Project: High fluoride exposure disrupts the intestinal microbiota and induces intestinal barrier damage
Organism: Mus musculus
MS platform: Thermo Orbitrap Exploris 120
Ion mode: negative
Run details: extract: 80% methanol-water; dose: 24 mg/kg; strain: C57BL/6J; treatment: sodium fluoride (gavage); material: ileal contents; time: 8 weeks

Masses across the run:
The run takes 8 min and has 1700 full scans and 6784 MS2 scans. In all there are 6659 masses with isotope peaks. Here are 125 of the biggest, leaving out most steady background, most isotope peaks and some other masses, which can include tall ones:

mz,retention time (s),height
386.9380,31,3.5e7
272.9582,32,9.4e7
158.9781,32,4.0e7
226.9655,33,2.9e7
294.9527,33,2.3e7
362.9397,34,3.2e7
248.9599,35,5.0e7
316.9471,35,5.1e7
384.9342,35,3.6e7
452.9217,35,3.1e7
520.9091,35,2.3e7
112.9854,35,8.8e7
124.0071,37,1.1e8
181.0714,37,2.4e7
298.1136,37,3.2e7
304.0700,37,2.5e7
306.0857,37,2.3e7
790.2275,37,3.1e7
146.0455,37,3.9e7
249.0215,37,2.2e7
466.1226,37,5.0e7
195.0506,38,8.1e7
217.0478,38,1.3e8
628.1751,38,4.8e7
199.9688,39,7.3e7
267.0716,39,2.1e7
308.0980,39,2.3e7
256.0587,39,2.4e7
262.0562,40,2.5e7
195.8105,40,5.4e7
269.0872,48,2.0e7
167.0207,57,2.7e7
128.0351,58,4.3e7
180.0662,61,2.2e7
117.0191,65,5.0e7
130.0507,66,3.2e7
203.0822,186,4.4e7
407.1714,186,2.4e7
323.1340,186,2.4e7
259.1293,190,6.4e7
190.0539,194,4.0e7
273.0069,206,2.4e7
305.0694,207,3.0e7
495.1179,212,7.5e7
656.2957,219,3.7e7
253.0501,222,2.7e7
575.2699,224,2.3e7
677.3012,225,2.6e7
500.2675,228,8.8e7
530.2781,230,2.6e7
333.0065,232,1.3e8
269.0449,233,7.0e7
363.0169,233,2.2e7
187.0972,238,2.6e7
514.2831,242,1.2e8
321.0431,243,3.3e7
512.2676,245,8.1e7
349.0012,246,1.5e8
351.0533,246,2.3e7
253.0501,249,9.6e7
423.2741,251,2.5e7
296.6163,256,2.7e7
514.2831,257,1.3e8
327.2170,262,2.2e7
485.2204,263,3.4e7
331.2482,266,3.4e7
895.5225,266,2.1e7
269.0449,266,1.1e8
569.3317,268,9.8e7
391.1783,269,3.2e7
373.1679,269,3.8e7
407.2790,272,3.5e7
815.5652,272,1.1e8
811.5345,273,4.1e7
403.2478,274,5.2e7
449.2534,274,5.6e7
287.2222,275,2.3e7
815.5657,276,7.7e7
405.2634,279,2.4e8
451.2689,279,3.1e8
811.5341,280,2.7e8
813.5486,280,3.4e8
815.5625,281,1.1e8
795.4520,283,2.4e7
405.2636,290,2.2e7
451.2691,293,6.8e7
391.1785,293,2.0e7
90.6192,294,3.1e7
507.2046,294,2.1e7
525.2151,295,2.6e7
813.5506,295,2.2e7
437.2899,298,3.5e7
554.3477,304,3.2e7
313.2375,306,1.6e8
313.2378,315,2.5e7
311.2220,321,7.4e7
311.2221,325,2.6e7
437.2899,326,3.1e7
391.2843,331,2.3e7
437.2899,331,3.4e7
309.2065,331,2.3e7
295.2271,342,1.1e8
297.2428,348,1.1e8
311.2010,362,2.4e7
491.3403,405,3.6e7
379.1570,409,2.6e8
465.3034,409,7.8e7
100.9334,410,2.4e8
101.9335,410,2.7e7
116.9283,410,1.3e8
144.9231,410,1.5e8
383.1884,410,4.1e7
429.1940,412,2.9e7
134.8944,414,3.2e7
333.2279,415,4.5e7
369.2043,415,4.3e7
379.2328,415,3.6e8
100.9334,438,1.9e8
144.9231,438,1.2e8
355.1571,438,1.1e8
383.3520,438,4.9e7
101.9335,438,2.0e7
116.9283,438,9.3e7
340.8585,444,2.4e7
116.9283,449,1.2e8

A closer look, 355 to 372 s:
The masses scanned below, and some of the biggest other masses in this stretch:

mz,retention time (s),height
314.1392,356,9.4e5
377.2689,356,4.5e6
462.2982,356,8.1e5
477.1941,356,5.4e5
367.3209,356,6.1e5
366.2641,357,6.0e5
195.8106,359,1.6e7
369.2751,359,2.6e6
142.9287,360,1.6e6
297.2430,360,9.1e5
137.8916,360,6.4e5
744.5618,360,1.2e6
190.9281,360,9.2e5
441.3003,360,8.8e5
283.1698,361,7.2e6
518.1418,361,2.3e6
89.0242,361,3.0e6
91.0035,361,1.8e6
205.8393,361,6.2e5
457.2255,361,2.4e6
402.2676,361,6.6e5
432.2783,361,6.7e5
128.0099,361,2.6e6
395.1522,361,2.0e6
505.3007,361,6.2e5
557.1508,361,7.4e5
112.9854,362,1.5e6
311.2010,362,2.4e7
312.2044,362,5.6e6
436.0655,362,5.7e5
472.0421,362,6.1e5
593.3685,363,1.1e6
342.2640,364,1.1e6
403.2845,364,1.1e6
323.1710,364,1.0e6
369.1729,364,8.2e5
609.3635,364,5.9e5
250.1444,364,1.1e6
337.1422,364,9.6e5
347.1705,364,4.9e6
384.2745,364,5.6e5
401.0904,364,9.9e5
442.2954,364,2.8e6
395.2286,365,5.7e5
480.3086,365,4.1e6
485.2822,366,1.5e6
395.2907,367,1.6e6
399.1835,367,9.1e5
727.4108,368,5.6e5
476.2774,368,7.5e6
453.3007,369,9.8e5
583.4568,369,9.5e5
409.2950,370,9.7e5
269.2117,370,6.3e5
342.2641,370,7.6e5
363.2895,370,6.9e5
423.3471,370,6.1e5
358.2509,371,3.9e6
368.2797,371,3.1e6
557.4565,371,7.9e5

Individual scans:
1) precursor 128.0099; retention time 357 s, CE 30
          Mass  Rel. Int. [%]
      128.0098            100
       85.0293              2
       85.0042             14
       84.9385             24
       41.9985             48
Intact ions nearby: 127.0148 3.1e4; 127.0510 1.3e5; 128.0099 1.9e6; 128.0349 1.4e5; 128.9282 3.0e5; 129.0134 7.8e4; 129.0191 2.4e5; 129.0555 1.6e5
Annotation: The ion is C3H2N3O3-. Estimated probability 1.00.

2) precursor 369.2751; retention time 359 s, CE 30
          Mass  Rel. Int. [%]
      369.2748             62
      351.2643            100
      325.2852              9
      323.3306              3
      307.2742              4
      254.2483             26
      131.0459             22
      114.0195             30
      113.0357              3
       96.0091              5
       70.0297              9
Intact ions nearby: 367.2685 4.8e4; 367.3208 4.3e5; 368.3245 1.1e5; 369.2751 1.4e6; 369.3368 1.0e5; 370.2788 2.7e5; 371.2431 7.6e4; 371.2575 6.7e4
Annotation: The ion is C20H37N2O4-. Estimated probability 1.00. Class: Carboxylic acids and derivatives.

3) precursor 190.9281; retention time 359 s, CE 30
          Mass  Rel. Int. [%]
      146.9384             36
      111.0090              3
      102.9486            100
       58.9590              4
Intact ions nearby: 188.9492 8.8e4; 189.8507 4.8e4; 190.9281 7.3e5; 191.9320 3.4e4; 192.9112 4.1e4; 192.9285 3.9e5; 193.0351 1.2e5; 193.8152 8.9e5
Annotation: Likely inorganic or metal-containing ion. Estimated probability 0.80.

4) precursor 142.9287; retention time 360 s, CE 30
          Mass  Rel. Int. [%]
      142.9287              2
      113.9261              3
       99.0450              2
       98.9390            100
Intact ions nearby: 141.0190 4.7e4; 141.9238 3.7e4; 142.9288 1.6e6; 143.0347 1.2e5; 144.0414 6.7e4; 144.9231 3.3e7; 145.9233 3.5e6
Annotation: Likely inorganic or metal-containing ion. Estimated probability 0.80.

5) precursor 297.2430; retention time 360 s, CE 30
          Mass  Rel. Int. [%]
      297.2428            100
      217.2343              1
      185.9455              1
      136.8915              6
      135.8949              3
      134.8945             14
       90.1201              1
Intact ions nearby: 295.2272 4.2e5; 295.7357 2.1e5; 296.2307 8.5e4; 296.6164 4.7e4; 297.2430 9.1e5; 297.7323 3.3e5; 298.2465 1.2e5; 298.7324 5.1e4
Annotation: The ion is C18H33O3-.

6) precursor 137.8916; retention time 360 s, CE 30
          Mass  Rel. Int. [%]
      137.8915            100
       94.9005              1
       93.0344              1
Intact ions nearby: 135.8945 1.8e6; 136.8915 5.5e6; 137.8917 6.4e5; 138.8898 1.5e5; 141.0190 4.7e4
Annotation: Likely inorganic or metal-containing ion. A better scan would help confirm this. Estimated probability 0.78.

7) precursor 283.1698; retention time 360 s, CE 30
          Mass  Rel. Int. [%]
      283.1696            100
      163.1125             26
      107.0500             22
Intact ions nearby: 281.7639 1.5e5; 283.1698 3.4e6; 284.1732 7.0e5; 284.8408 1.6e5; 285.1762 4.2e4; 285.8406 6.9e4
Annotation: Fragment formulas: 163.1125 C11H15O-, 107.0500 C7H7O-. Ion C19H23O2-, likely [M-H]- of C19H24O2; structure open. Estimated probability 0.99. Class: Benzene and substituted derivatives.
Ranked candidates for C19H24O2 [M-H]-: 0.47 Cc1ccc(O)c(Cc2cc(C)cc(C(C)(C)C)c2O)c1; 0.53 other

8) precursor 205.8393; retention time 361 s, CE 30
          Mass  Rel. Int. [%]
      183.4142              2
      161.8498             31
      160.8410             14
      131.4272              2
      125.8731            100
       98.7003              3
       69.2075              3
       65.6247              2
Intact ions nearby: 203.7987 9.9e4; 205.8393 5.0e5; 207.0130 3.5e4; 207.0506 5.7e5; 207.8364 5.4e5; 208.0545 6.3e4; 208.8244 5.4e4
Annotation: Likely inorganic or metal-containing ion. Estimated probability 0.80.

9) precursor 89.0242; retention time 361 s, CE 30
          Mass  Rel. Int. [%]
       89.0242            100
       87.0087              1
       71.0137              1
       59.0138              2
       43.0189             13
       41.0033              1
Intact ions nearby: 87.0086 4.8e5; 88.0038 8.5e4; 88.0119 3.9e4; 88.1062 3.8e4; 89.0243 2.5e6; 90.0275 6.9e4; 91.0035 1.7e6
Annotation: The ion is C3H5O3-. Possibly formed in the source. Estimated probability 1.00.

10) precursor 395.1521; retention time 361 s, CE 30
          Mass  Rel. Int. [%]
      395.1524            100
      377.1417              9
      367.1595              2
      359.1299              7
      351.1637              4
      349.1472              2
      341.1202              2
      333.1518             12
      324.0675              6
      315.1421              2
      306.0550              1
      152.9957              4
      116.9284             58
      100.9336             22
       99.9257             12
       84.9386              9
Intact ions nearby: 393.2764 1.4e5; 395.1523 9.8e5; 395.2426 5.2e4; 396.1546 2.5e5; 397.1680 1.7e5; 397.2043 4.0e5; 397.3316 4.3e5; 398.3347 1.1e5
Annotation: Precursor loses H2O to 377.1417, 2 H2O to 359.1299.

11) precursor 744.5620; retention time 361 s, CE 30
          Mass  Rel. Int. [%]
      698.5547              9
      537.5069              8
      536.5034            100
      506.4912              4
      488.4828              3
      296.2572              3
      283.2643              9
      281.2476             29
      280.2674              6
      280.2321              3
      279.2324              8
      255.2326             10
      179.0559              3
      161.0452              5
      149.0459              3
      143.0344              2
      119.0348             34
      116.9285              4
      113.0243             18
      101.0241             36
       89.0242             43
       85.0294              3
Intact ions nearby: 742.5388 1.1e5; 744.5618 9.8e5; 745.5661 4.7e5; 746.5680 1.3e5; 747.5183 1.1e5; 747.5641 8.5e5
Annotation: The ion is C41H78NO10-. Estimated probability 1.00. Class: Sphingolipids.

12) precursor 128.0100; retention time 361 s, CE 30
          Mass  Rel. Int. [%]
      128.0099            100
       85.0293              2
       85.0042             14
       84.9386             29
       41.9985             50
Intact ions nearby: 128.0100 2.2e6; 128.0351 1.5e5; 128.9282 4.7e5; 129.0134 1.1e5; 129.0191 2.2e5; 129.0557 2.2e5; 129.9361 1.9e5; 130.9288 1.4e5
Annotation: Peaks explained: 85.0042 C2HN2O2-, 41.9985 CNO-. The ion is C3H2N3O3-. Estimated probability 1.00.

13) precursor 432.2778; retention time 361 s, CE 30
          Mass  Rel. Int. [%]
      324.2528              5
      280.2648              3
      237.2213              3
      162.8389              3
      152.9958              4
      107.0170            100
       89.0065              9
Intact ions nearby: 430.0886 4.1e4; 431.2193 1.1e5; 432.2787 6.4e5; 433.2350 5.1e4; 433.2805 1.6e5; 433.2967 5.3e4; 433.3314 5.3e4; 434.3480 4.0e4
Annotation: Ion C22H42NO5S-, likely [M-H]- of C22H43NO5S; structure open. Estimated probability 0.97.
Ranked candidates for C22H43NO5S [M-H]-: 0.49 CCCCCCCCCCCCCCCC(=O)NC(CSCC(O)CO)C(=O)O; 0.06 CCCCCCCCCCCCCCCC(=O)NC(CSC(CO)CO)C(=O)O; 0.45 other

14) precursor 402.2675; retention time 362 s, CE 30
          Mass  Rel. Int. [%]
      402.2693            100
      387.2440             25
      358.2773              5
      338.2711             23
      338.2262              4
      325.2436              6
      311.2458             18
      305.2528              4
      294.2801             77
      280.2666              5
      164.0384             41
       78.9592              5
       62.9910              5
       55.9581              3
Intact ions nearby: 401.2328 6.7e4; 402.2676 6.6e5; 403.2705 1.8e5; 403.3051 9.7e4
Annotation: Assigned product ions: 358.2773 C20H40NO2S-, 294.2801 C19H36NO-, 164.0384 C5H10NO3S-, 62.9910 CH3OS-. Ion C21H40NO4S-, likely [M-H]- of C21H41NO4S; structure open. Estimated probability 0.99.
Ranked candidates for C21H41NO4S [M-H]-: 0.15 2-(hexadecanoylamino)-4-methylsulfinylbutanoic acid, CCCCCCCCCCCCCCCC(=O)NC(CCS(C)=O)C(=O)O (in silico); 0.85 other

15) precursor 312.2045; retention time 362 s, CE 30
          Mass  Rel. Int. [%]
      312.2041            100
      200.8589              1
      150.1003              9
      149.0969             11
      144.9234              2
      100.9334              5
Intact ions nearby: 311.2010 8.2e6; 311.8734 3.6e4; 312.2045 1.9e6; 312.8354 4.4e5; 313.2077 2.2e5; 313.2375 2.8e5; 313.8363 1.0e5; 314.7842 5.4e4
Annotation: The ion is C21H27O2-. The selected precursor is its M+1 isotope peak.

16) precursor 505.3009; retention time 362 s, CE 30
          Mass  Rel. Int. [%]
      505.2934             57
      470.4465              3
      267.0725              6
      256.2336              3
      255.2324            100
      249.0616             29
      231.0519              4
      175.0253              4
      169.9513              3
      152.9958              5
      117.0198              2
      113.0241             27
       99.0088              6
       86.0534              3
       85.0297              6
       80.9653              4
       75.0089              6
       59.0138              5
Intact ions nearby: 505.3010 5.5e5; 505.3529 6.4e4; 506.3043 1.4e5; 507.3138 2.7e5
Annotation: By mass alone: 113.0241 C5H5O3-, 99.0088 C4H3O3-, 85.0297 C4H5O2-, 75.0089 C2H3O3-.

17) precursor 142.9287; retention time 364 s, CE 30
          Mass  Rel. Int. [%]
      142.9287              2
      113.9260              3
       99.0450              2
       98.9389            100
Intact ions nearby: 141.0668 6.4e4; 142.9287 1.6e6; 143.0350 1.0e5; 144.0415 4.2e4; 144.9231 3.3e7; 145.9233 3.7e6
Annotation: Likely inorganic or metal-containing ion. Estimated probability 0.80.

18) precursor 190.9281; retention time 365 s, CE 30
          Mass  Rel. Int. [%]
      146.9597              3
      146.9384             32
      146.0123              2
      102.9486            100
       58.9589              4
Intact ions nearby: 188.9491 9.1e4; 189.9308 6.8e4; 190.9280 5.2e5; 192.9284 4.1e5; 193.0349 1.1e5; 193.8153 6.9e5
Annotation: Likely inorganic or metal-containing ion. Estimated probability 0.80.

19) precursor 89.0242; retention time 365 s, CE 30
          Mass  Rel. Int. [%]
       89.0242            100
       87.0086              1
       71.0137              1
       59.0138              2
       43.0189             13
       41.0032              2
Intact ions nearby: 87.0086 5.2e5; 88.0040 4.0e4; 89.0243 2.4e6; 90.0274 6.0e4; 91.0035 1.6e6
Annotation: Assigned product ions: 59.0138 C2H3O2-, 43.0189 C2H3O-. The ion is C3H5O3-. Possibly formed in the source. Estimated probability 1.00.

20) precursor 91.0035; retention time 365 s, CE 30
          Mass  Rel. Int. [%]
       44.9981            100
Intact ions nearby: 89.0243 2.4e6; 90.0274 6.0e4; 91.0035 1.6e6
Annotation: The ion is C2H3O4-. A better scan would help confirm this. Estimated probability 0.90.

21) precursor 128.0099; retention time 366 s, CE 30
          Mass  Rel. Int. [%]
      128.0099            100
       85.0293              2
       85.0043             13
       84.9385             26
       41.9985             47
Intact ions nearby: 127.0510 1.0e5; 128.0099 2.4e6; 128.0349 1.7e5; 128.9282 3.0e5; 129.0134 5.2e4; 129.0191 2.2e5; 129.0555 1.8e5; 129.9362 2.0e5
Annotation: The ion is C3H2N3O3-. Estimated probability 1.00.

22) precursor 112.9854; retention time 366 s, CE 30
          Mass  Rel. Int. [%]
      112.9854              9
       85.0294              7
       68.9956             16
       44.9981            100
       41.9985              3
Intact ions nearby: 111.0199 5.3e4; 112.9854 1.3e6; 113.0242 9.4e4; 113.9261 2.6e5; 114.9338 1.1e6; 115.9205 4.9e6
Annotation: Best ion formula, uncertain: C2F3O2-. Much of the strong signal is not assigned to this ion.

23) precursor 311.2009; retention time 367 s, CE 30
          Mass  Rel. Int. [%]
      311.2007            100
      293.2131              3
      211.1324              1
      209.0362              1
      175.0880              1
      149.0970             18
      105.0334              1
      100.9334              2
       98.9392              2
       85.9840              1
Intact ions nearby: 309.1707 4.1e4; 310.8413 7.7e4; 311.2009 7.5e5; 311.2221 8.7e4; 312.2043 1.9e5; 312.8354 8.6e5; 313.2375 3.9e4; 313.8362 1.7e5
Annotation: Fragment formulas: 149.0970 C10H13O-, 105.0334 C7H5O-. Ion C21H27O2-, likely [M-H]- of C21H28O2; structure open. Estimated probability 0.97.
Ranked candidates for C21H28O2 [M-H]-: 0.10 2-[(3,5-diethyl-2-hydroxyphenyl)methyl]-4,6-diethylphenol, CCc1cc(CC)c(O)c(Cc2cc(CC)cc(CC)c2O)c1; 0.07 4-tert-butyl-2-[(5-tert-butyl-2-hydroxyphenyl)methyl]phenol, CC(C)(C)c1ccc(O)c(Cc2cc(C(C)(C)C)ccc2O)c1; 0.05 2-tert-butyl-6-[(3-tert-butyl-2-hydroxyphenyl)methyl]phenol, CC(C)(C)c1cccc(Cc2cccc(C(C)(C)C)c2O)c1O; 0.04 2-tert-butyl-4-[(3-tert-butyl-4-hydroxyphenyl)methyl]phenol, CC(C)(C)c1cc(Cc2ccc(O)c(C(C)(C)C)c2)ccc1O; 0.04 Cc1cc(O)c(C(C)C)cc1Cc1cc(C(C)C)c(O)cc1C; 0.70 other

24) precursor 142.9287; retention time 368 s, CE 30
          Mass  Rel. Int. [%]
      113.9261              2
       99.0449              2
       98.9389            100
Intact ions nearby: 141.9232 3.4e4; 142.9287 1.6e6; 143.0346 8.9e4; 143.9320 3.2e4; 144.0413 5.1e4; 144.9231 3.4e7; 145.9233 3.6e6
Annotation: Likely inorganic or metal-containing ion. Estimated probability 0.80.

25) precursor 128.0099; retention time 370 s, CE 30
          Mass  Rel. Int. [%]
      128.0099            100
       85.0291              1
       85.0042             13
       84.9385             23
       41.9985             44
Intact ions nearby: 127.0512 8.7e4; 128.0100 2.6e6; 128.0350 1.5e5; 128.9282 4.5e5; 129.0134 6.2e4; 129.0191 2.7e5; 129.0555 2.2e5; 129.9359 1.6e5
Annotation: The ion is C3H2N3O3-. Estimated probability 1.00.

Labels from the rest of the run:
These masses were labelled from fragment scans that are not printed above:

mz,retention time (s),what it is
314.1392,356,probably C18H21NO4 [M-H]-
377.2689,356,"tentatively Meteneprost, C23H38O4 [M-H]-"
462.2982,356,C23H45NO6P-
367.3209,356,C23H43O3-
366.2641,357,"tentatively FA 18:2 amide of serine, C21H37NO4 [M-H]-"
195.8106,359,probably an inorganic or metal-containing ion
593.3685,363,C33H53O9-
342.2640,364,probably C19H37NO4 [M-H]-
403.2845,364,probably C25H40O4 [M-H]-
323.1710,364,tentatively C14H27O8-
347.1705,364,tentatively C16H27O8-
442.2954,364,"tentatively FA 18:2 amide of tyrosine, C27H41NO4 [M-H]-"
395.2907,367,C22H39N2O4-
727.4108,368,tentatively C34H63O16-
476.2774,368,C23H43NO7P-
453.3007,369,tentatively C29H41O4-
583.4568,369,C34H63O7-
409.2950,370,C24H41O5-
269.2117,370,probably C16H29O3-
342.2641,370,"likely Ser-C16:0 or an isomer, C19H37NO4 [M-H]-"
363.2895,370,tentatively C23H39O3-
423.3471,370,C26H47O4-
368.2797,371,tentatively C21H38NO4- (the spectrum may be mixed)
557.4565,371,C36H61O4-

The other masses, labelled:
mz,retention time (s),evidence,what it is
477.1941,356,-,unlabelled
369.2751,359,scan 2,C20H37N2O4-
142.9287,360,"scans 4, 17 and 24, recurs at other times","probably an inorganic or metal-containing ion (perhaps background, or a peak's tail)"
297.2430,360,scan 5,probably C18H33O3-
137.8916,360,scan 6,probably an inorganic or metal-containing ion
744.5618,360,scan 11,C41H78NO10-
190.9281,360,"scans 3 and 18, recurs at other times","probably an inorganic or metal-containing ion (perhaps background, or a peak's tail)"
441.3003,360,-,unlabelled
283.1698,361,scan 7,probably C19H24O2 [M-H]-
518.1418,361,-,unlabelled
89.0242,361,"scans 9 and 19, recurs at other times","C3H5O3- (perhaps background, or a peak's tail)"
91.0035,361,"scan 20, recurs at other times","probably C2H3O4- (perhaps background, or a peak's tail)"
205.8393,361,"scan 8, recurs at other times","probably an inorganic or metal-containing ion (perhaps background, or a peak's tail)"
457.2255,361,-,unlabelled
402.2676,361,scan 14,probably C21H41NO4S [M-H]-
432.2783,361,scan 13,probably C22H43NO5S [M-H]-
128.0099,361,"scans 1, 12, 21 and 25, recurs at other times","C3H2N3O3- (perhaps background, or a peak's tail)"
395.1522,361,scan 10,unlabelled
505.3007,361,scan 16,unlabelled
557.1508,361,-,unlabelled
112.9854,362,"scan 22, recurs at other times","tentatively C2F3O2- (the spectrum may be mixed) (perhaps background, or a peak's tail)"
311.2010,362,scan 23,probably C21H28O2 [M-H]-
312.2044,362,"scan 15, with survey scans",probably an isotope peak of 311.2010
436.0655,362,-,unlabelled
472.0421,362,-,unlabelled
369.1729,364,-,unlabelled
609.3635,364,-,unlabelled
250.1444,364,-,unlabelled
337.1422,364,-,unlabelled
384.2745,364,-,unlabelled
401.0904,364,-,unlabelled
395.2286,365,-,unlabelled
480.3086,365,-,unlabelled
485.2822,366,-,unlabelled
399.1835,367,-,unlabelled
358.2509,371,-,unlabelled